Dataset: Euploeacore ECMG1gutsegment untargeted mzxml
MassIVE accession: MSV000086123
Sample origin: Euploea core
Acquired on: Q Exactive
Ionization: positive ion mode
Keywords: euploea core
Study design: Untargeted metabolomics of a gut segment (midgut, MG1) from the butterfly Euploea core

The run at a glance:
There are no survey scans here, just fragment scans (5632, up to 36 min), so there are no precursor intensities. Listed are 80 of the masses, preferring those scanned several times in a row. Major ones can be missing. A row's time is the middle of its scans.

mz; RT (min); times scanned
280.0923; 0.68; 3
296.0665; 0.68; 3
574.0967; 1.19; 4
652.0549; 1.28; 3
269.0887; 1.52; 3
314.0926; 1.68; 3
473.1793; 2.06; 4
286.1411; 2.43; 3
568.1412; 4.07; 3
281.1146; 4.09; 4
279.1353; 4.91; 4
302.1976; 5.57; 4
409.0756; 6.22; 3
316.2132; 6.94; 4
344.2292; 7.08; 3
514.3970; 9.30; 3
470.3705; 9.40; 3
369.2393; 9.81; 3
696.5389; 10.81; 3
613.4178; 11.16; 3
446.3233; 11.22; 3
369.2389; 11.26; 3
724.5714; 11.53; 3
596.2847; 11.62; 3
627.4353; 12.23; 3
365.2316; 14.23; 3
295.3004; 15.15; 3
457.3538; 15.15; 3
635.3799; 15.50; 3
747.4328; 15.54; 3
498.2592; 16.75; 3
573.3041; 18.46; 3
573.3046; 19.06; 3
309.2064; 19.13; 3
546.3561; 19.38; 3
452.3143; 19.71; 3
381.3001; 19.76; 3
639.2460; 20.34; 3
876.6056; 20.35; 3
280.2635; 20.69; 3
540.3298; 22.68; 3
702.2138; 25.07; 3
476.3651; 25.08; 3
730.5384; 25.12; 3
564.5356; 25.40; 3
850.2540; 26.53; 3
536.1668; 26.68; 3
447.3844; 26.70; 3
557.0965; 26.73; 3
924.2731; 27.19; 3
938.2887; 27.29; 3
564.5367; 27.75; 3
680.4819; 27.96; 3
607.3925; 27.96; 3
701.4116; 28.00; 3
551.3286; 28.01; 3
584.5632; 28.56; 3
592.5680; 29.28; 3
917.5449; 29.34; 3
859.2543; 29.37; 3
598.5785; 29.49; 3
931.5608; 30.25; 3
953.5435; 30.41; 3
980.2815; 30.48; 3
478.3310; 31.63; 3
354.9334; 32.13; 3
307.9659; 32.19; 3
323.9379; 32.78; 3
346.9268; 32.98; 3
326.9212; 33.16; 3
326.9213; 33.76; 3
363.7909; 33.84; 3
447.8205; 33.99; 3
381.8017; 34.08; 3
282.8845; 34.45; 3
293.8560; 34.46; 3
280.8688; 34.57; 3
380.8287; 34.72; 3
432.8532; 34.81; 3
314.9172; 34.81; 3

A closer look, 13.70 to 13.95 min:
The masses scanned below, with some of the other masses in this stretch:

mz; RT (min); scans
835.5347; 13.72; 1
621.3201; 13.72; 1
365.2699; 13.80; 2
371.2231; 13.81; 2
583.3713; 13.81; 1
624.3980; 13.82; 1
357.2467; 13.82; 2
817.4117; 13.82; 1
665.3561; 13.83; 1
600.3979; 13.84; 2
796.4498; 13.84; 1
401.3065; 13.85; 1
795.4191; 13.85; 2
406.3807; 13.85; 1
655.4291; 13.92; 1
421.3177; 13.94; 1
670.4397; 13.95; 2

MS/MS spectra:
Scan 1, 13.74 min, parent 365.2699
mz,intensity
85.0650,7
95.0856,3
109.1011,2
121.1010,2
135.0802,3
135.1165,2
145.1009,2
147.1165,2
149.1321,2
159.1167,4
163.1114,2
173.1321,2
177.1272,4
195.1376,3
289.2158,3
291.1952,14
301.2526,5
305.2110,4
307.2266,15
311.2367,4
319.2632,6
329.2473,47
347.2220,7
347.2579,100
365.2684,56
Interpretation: The ion is C22H37O4+.
Peak assignments: 85.0650 = C5H9O+ | 291.1952 = C18H27O3+ (loss of C4H10O) | 301.2526 = C21H33O+ (loss of CH2O2 + H2O) | 305.2110 = C19H29O3+ (loss of C3H8O) | 307.2266 = C19H31O3+ (loss of C3H6O) | 319.2632 = C21H35O2+ (loss of CH2O2) | 329.2473 = C22H33O2+ (loss of 2 H2O) | 347.2579 = C22H35O3+ (loss of H2O) | 365.2684 = C22H37O4+ precursor

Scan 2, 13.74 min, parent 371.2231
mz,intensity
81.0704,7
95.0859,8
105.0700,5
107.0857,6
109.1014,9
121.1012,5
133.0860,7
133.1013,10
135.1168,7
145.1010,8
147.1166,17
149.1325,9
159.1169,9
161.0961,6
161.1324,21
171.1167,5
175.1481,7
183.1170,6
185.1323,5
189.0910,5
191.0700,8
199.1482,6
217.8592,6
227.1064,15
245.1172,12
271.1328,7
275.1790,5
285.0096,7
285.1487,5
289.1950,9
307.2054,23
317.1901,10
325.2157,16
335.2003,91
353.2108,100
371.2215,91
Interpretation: The ion is C23H31O4+.
Peak assignments: 81.0704 = C6H9+ | 95.0859 = C7H11+ | 105.0700 = C8H9+ | 107.0857 = C8H11+ | 109.1014 = C8H13+ | 121.1012 = C9H13+ | 133.1013 = C10H13+ | 135.1168 = C10H15+ | 145.1010 = C11H13+ | 147.1166 = C11H15+ | 149.1325 = C11H17+ | 159.1169 = C12H15+ | 161.0961 = C11H13O+ | 161.1324 = C12H17+ | 171.1167 = C13H15+ | 175.1481 = C13H19+ | 183.1170 = C14H15+ | 185.1323 = C14H17+ | 189.0910 = C12H13O2+ | 191.0700 = C11H11O3+ | 199.1482 = C15H19+ | 227.1064 = C15H15O2+ | 245.1172 = C15H17O3+ | 271.1328 = C17H19O3+ | 275.1790 = C21H23+ | 285.1487 = C18H21O3+ (loss of C5H10O) | 289.1950 = C22H25+ | 307.2054 = C22H27O+ (loss of CH2O2 + H2O) | 317.1901 = C23H25O+ (loss of 3 H2O) | 325.2157 = C22H29O2+ (loss of CH2O2) | 335.2003 = C23H27O2+ (loss of 2 H2O) | 353.2108 = C23H29O3+ (loss of H2O) | 371.2215 = C23H31O4+ precursor

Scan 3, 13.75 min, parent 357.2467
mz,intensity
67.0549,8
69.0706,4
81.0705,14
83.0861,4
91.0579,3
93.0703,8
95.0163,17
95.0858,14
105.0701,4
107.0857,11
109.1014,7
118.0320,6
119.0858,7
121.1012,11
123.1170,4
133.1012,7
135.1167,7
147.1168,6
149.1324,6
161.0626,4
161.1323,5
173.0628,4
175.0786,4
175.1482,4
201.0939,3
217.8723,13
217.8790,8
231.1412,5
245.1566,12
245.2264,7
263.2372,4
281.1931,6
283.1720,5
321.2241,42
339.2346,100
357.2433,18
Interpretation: The ion is best explained as C20H37O3S+.
Peak assignments: 67.0549 = C5H7+ | 81.0705 = C6H9+ | 93.0703 = C7H9+ | 95.0163 = C2H7O2S+ | 95.0858 = C7H11+ | 107.0857 = C8H11+ | 109.1014 = C8H13+ | 119.0858 = C9H11+ | 121.1012 = C9H13+ | 133.1012 = C10H13+ | 135.1167 = C10H15+ | 147.1168 = C11H15+ | 149.1324 = C11H17+ | 161.1323 = C12H17+ | 173.0628 = C8H13O2S+ | 175.0786 = C8H15O2S+ | 231.1412 = C12H23O2S+ | 245.1566 = C13H25O2S+ | 245.2264 = C18H29+ | 281.1931 = C17H29OS+ (loss of C3H8O2) | 283.1720 = C16H27O2S+ (loss of C4H10O) | 321.2241 = C20H33OS+ (loss of 2 H2O) | 339.2346 = C20H35O2S+ (loss of H2O) | 357.2433 = C20H37O3S+ precursor

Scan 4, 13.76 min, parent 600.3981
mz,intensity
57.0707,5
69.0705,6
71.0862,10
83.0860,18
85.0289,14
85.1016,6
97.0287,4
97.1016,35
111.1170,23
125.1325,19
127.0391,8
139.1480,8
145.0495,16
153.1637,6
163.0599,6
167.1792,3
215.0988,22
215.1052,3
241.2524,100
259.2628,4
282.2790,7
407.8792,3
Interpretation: Fragments with one fitting formula: 153.1637 C11H21+, 139.1480 C10H19+, 127.0391 C6H7O3+, 125.1325 C9H17+, 111.1170 C8H15+, 97.1016 C7H13+, 85.1016 C6H13+, 85.0289 C4H5O2+, 83.0860 C6H11+, 71.0862 C5H11+, 69.0705 C5H9+. Formula: undetermined. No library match.

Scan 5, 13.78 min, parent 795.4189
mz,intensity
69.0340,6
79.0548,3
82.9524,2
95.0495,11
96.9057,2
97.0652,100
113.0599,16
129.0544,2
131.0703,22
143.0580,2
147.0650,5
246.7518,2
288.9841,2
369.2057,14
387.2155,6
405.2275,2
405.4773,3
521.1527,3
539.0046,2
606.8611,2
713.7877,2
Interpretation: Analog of Gitoxin (CC1OC(OC2C(O)CC(OC3C(O)CC(OC4CCC5(C)C(CCC6C5CCC5(C)C(C7=CC(=O)OC7)C(O)CC65O)C4)OC3C)OC2C)CC(O)C1O); mass difference +13.9793, +O -H2. Ion C41H63O15+, neutral C41H62O15. Treat the relationship as a lead only.
Peak assignments: 69.0340 = C4H5O+ | 79.0548 = C6H7+ | 95.0495 = C6H7O+ | 97.0652 = C6H9O+ | 113.0599 = C6H9O2+ | 131.0703 = C6H11O3+ | 147.0650 = C6H11O4+ | 369.2057 = C23H29O4+ | 387.2155 = C23H31O5+

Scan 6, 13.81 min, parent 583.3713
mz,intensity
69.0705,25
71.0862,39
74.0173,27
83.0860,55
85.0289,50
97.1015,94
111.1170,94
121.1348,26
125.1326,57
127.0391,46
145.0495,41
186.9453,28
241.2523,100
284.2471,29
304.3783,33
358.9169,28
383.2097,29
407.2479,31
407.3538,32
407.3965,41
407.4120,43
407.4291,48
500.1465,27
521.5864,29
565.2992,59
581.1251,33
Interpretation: Fragments with one fitting formula: 127.0391 C6H7O3+, 125.1326 C9H17+, 111.1170 C8H15+, 97.1015 C7H13+, 85.0289 C4H5O2+, 83.0860 C6H11+, 71.0862 C5H11+, 69.0705 C5H9+. Formula: undetermined. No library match.

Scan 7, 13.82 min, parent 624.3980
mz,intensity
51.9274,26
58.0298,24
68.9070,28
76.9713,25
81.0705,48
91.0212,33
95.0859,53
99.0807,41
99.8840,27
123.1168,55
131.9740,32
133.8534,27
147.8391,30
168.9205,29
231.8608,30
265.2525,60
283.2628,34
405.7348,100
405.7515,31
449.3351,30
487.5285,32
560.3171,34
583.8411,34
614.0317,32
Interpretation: Fragments with one fitting formula: 123.1168 C9H15+, 99.0807 C6H11O+, 95.0859 C7H11+, 81.0705 C6H9+. Formula: undetermined. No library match.

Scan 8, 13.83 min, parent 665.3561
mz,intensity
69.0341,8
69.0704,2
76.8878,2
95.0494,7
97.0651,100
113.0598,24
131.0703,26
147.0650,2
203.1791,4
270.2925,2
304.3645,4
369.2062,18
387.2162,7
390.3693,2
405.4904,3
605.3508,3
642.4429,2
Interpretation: Best ion formula, uncertain: C35H53O12+.
Peak assignments: 69.0341 = C4H5O+ | 95.0494 = C6H7O+ | 97.0651 = C6H9O+ | 113.0598 = C6H9O2+ | 131.0703 = C6H11O3+ | 369.2062 = C23H29O4+ | 387.2162 = C23H31O5+

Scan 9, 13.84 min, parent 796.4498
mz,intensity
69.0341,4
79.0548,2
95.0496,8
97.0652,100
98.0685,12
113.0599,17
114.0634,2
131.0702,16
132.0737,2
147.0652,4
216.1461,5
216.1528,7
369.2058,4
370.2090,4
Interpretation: Ion C41H66NO14+, likely [M+NH4]+ of C41H62O14; structure open. Class: Steroids and steroid derivatives.
Peak assignments: 69.0341 = C4H5O+ | 95.0496 = C6H7O+ | 97.0652 = C6H9O+ | 113.0599 = C6H9O2+ | 131.0702 = C6H11O3+ | 147.0652 = C6H11O4+
Chance of each structure for C41H62O14 [M+NH4]+: CC1OC(OC2C(O)CC(OC3C(O)CC(OC4CCC5(C)C(CCC6C5CC(=O)C5(C)C(C7=CC(=O)OC7)CCC65O)C4)OC3C)OC2C)CC(O)C1O: 0.23 | CC(C=O)OC(CC=O)OC1C(O)CC(OC2C(O)CC(OC3CCC4(C)C(CCC5C4CC(O)C4(C)C(C6=CCOC6=O)CCC54O)C3)OC2C)OC1C: 0.09 | CC(C=O)OC(CC=O)OC1C(O)CC(OC2C(O)CC(OC3CCC4(C)C(CCC5C4CC(O)C4(C)C(C6=CC(=O)OC6)CCC54O)C3)OC2C)OC1C: 0.06 | CC1OC(OC2C(O)CC(OC3C(O)CC(OC4CCC5(C)C(CCC67OC68CC(O)C(C6=CC(=O)OC6)C8(C)CCC57)C4)OC3C)OC2C)CC(O)C1O (in silico): 0.03 | other: 0.59

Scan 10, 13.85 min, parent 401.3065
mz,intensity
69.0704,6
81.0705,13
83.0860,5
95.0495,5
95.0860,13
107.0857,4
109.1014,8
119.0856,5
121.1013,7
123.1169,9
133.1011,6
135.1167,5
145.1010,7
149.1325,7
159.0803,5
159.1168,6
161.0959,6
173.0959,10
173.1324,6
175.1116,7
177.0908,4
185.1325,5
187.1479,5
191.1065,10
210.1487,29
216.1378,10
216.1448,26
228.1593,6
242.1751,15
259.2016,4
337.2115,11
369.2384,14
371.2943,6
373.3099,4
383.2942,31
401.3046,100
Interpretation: Best ion formula, uncertain: C26H41O3+.
Peak assignments: 69.0704 = C5H9+ | 81.0705 = C6H9+ | 83.0860 = C6H11+ | 95.0495 = C6H7O+ | 95.0860 = C7H11+ | 107.0857 = C8H11+ | 109.1014 = C8H13+ | 119.0856 = C9H11+ | 121.1013 = C9H13+ | 123.1169 = C9H15+ | 133.1011 = C10H13+ | 135.1167 = C10H15+ | 145.1010 = C11H13+ | 149.1325 = C11H17+ | 159.0803 = C11H11O+ | 159.1168 = C12H15+ | 161.0959 = C11H13O+ | 173.0959 = C12H13O+ | 173.1324 = C13H17+ | 175.1116 = C12H15O+ | 177.0908 = C11H13O2+ | 185.1325 = C14H17+ | 187.1479 = C14H19+ | 191.1065 = C12H15O2+ | 371.2943 = C25H39O2+ (loss of CH2O) | 373.3099 = C25H41O2+ (loss of CO) | 383.2942 = C26H39O2+ (loss of H2O) | 401.3046 = C26H41O3+ precursor
Chance of each structure for C26H40O3 [M+H]+: Inecalcitol, CC(CC#CC(C)(C)O)C1CCC2C(=CC=C3CC(O)CC(O)C3)CCCC21C: 0.38 | CC(CCC(=O)O)C1CCC2C3CC=C4C(C)(C)C(=O)CCC4(C)C3CCC12C: 0.03 | CC(CCC(=O)O)C1CCC2C3=CC=C4C(C)(C)C(O)CCC4(C)C3CCC21C: 0.03 | other: 0.56

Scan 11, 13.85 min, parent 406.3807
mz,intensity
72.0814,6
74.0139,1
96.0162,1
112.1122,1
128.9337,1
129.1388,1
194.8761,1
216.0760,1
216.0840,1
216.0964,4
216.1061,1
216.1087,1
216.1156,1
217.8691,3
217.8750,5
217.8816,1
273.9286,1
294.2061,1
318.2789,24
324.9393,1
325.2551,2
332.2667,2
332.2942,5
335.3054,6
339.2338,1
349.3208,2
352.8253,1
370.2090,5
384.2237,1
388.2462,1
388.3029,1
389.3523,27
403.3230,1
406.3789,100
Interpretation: Tentatively the lipid FA 18:3 amide of spermidine (C25H47N3O, [M+H]+).
Peak assignments: 72.0814 = C4H10N+ | 112.1122 = C7H14N+ | 318.2789 = C21H36NO+ (loss of C4H12N2) | 332.2942 = C22H38NO+ (loss of C3H10N2) | 335.3054 = C21H39N2O+ (loss of C4H9N) | 349.3208 = C22H41N2O+ (loss of C3H7N) | 389.3523 = C25H45N2O+ (loss of NH3) | 406.3789 = C25H48N3O+ precursor

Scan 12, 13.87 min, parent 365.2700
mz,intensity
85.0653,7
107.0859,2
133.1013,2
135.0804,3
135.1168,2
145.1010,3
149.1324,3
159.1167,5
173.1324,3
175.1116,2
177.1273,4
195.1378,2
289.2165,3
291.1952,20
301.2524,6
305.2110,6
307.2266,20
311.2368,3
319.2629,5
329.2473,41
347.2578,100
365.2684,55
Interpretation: The ion is C22H37O4+.
Peak assignments: 85.0653 = C5H9O+ | 159.1167 = C12H15+ | 177.1273 = C12H17O+ | 291.1952 = C18H27O3+ (loss of C4H10O) | 301.2524 = C21H33O+ (loss of CH2O2 + H2O) | 305.2110 = C19H29O3+ (loss of C3H8O) | 307.2266 = C19H31O3+ (loss of C3H6O) | 319.2629 = C21H35O2+ (loss of CH2O2) | 329.2473 = C22H33O2+ (loss of 2 H2O) | 347.2578 = C22H35O3+ (loss of H2O) | 365.2684 = C22H37O4+ precursor

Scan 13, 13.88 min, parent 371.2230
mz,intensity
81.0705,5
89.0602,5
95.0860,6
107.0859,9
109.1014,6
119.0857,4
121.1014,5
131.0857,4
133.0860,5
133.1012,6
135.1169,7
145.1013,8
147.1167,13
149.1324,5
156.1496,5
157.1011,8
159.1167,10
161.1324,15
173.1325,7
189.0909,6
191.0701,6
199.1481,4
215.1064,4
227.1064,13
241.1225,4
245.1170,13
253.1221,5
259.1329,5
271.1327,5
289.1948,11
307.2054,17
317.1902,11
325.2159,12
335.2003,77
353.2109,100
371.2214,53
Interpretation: The ion is C23H31O4+.
Peak assignments: 81.0705 = C6H9+ | 95.0860 = C7H11+ | 107.0859 = C8H11+ | 109.1014 = C8H13+ | 119.0857 = C9H11+ | 121.1014 = C9H13+ | 133.1012 = C10H13+ | 135.1169 = C10H15+ | 145.1013 = C11H13+ | 147.1167 = C11H15+ | 149.1324 = C11H17+ | 157.1011 = C12H13+ | 159.1167 = C12H15+ | 161.1324 = C12H17+ | 173.1325 = C13H17+ | 189.0909 = C12H13O2+ | 191.0701 = C11H11O3+ | 199.1481 = C15H19+ | 215.1064 = C14H15O2+ | 227.1064 = C15H15O2+ | 241.1225 = C16H17O2+ | 245.1170 = C15H17O3+ | 253.1221 = C17H17O2+ | 259.1329 = C16H19O3+ | 271.1327 = C17H19O3+ | 289.1948 = C22H25+ | 307.2054 = C22H27O+ (loss of CH2O2 + H2O) | 317.1902 = C23H25O+ (loss of 3 H2O) | 325.2159 = C22H29O2+ (loss of CH2O2) | 335.2003 = C23H27O2+ (loss of 2 H2O) | 353.2109 = C23H29O3+ (loss of H2O) | 371.2214 = C23H31O4+ precursor

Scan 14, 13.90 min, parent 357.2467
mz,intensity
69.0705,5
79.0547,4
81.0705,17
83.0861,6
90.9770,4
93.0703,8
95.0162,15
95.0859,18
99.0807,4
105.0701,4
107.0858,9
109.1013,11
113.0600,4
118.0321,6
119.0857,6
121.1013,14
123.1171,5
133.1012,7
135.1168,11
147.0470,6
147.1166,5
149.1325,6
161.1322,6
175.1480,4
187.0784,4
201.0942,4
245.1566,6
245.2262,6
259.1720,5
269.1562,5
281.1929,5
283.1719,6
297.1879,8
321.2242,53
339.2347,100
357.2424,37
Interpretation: The ion is best explained as C20H37O3S+.
Peak assignments: 69.0705 = C5H9+ | 79.0547 = C6H7+ | 81.0705 = C6H9+ | 83.0861 = C6H11+ | 93.0703 = C7H9+ | 95.0162 = C2H7O2S+ | 95.0859 = C7H11+ | 107.0858 = C8H11+ | 109.1013 = C8H13+ | 113.0600 = C6H9O2+ | 119.0857 = C9H11+ | 121.1013 = C9H13+ | 123.1171 = C9H15+ | 133.1012 = C10H13+ | 135.1168 = C10H15+ | 147.0470 = C6H11O2S+ | 147.1166 = C11H15+ | 149.1325 = C11H17+ | 161.1322 = C12H17+ | 187.0784 = C9H15O2S+ | 245.1566 = C13H25O2S+ | 245.2262 = C18H29+ | 259.1720 = C14H27O2S+ (loss of C6H10O) | 269.1562 = C15H25O2S+ (loss of C5H12O) | 281.1929 = C17H29OS+ (loss of C3H8O2) | 283.1719 = C16H27O2S+ (loss of C4H10O) | 297.1879 = C17H29O2S+ (loss of C3H8O) | 321.2242 = C20H33OS+ (loss of 2 H2O) | 339.2347 = C20H35O2S+ (loss of H2O) | 357.2424 = C20H37O3S+ precursor

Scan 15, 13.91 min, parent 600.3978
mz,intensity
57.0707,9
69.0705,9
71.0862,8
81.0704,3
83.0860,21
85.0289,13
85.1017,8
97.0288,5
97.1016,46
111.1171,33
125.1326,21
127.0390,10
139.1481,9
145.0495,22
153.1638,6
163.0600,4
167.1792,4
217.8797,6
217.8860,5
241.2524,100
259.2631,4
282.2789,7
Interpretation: Fragments with one fitting formula: 153.1638 C11H21+, 139.1481 C10H19+, 125.1326 C9H17+, 111.1171 C8H15+, 97.1016 C7H13+, 97.0288 C5H5O2+, 85.1017 C6H13+, 85.0289 C4H5O2+, 83.0860 C6H11+, 71.0862 C5H11+, 69.0705 C5H9+, 57.0707 C4H9+. Formula: undetermined. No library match.

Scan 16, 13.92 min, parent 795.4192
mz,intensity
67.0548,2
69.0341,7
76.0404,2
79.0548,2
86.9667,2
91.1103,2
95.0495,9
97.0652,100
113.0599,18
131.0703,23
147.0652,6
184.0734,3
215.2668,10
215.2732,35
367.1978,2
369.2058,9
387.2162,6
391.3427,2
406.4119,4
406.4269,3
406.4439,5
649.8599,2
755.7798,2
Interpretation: Best ion formula, uncertain: C41H63O15+.
Peak assignments: 69.0341 = C4H5O+ | 95.0495 = C6H7O+ | 97.0652 = C6H9O+ | 113.0599 = C6H9O2+ | 131.0703 = C6H11O3+ | 147.0652 = C6H11O4+ | 369.2058 = C23H29O4+ | 387.2162 = C23H31O5+

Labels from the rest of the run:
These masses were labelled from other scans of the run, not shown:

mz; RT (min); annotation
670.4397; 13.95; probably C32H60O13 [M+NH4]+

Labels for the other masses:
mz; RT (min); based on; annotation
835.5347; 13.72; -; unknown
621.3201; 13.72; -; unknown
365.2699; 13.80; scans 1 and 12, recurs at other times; C22H37O4+ (perhaps background, or a peak's tail)
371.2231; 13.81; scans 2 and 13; C23H31O4+
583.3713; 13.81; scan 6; unknown
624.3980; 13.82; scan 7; unknown
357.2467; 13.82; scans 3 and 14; C20H37O3S+
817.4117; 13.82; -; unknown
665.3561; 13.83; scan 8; tentatively C35H53O12+
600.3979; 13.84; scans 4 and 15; unknown
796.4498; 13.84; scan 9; probably C41H62O14 [M+NH4]+
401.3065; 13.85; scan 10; tentatively C26H41O3+
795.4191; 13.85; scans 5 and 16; C41H63O15+
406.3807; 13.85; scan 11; tentatively FA 18:3 amide of spermidine, C25H47N3O [M+H]+
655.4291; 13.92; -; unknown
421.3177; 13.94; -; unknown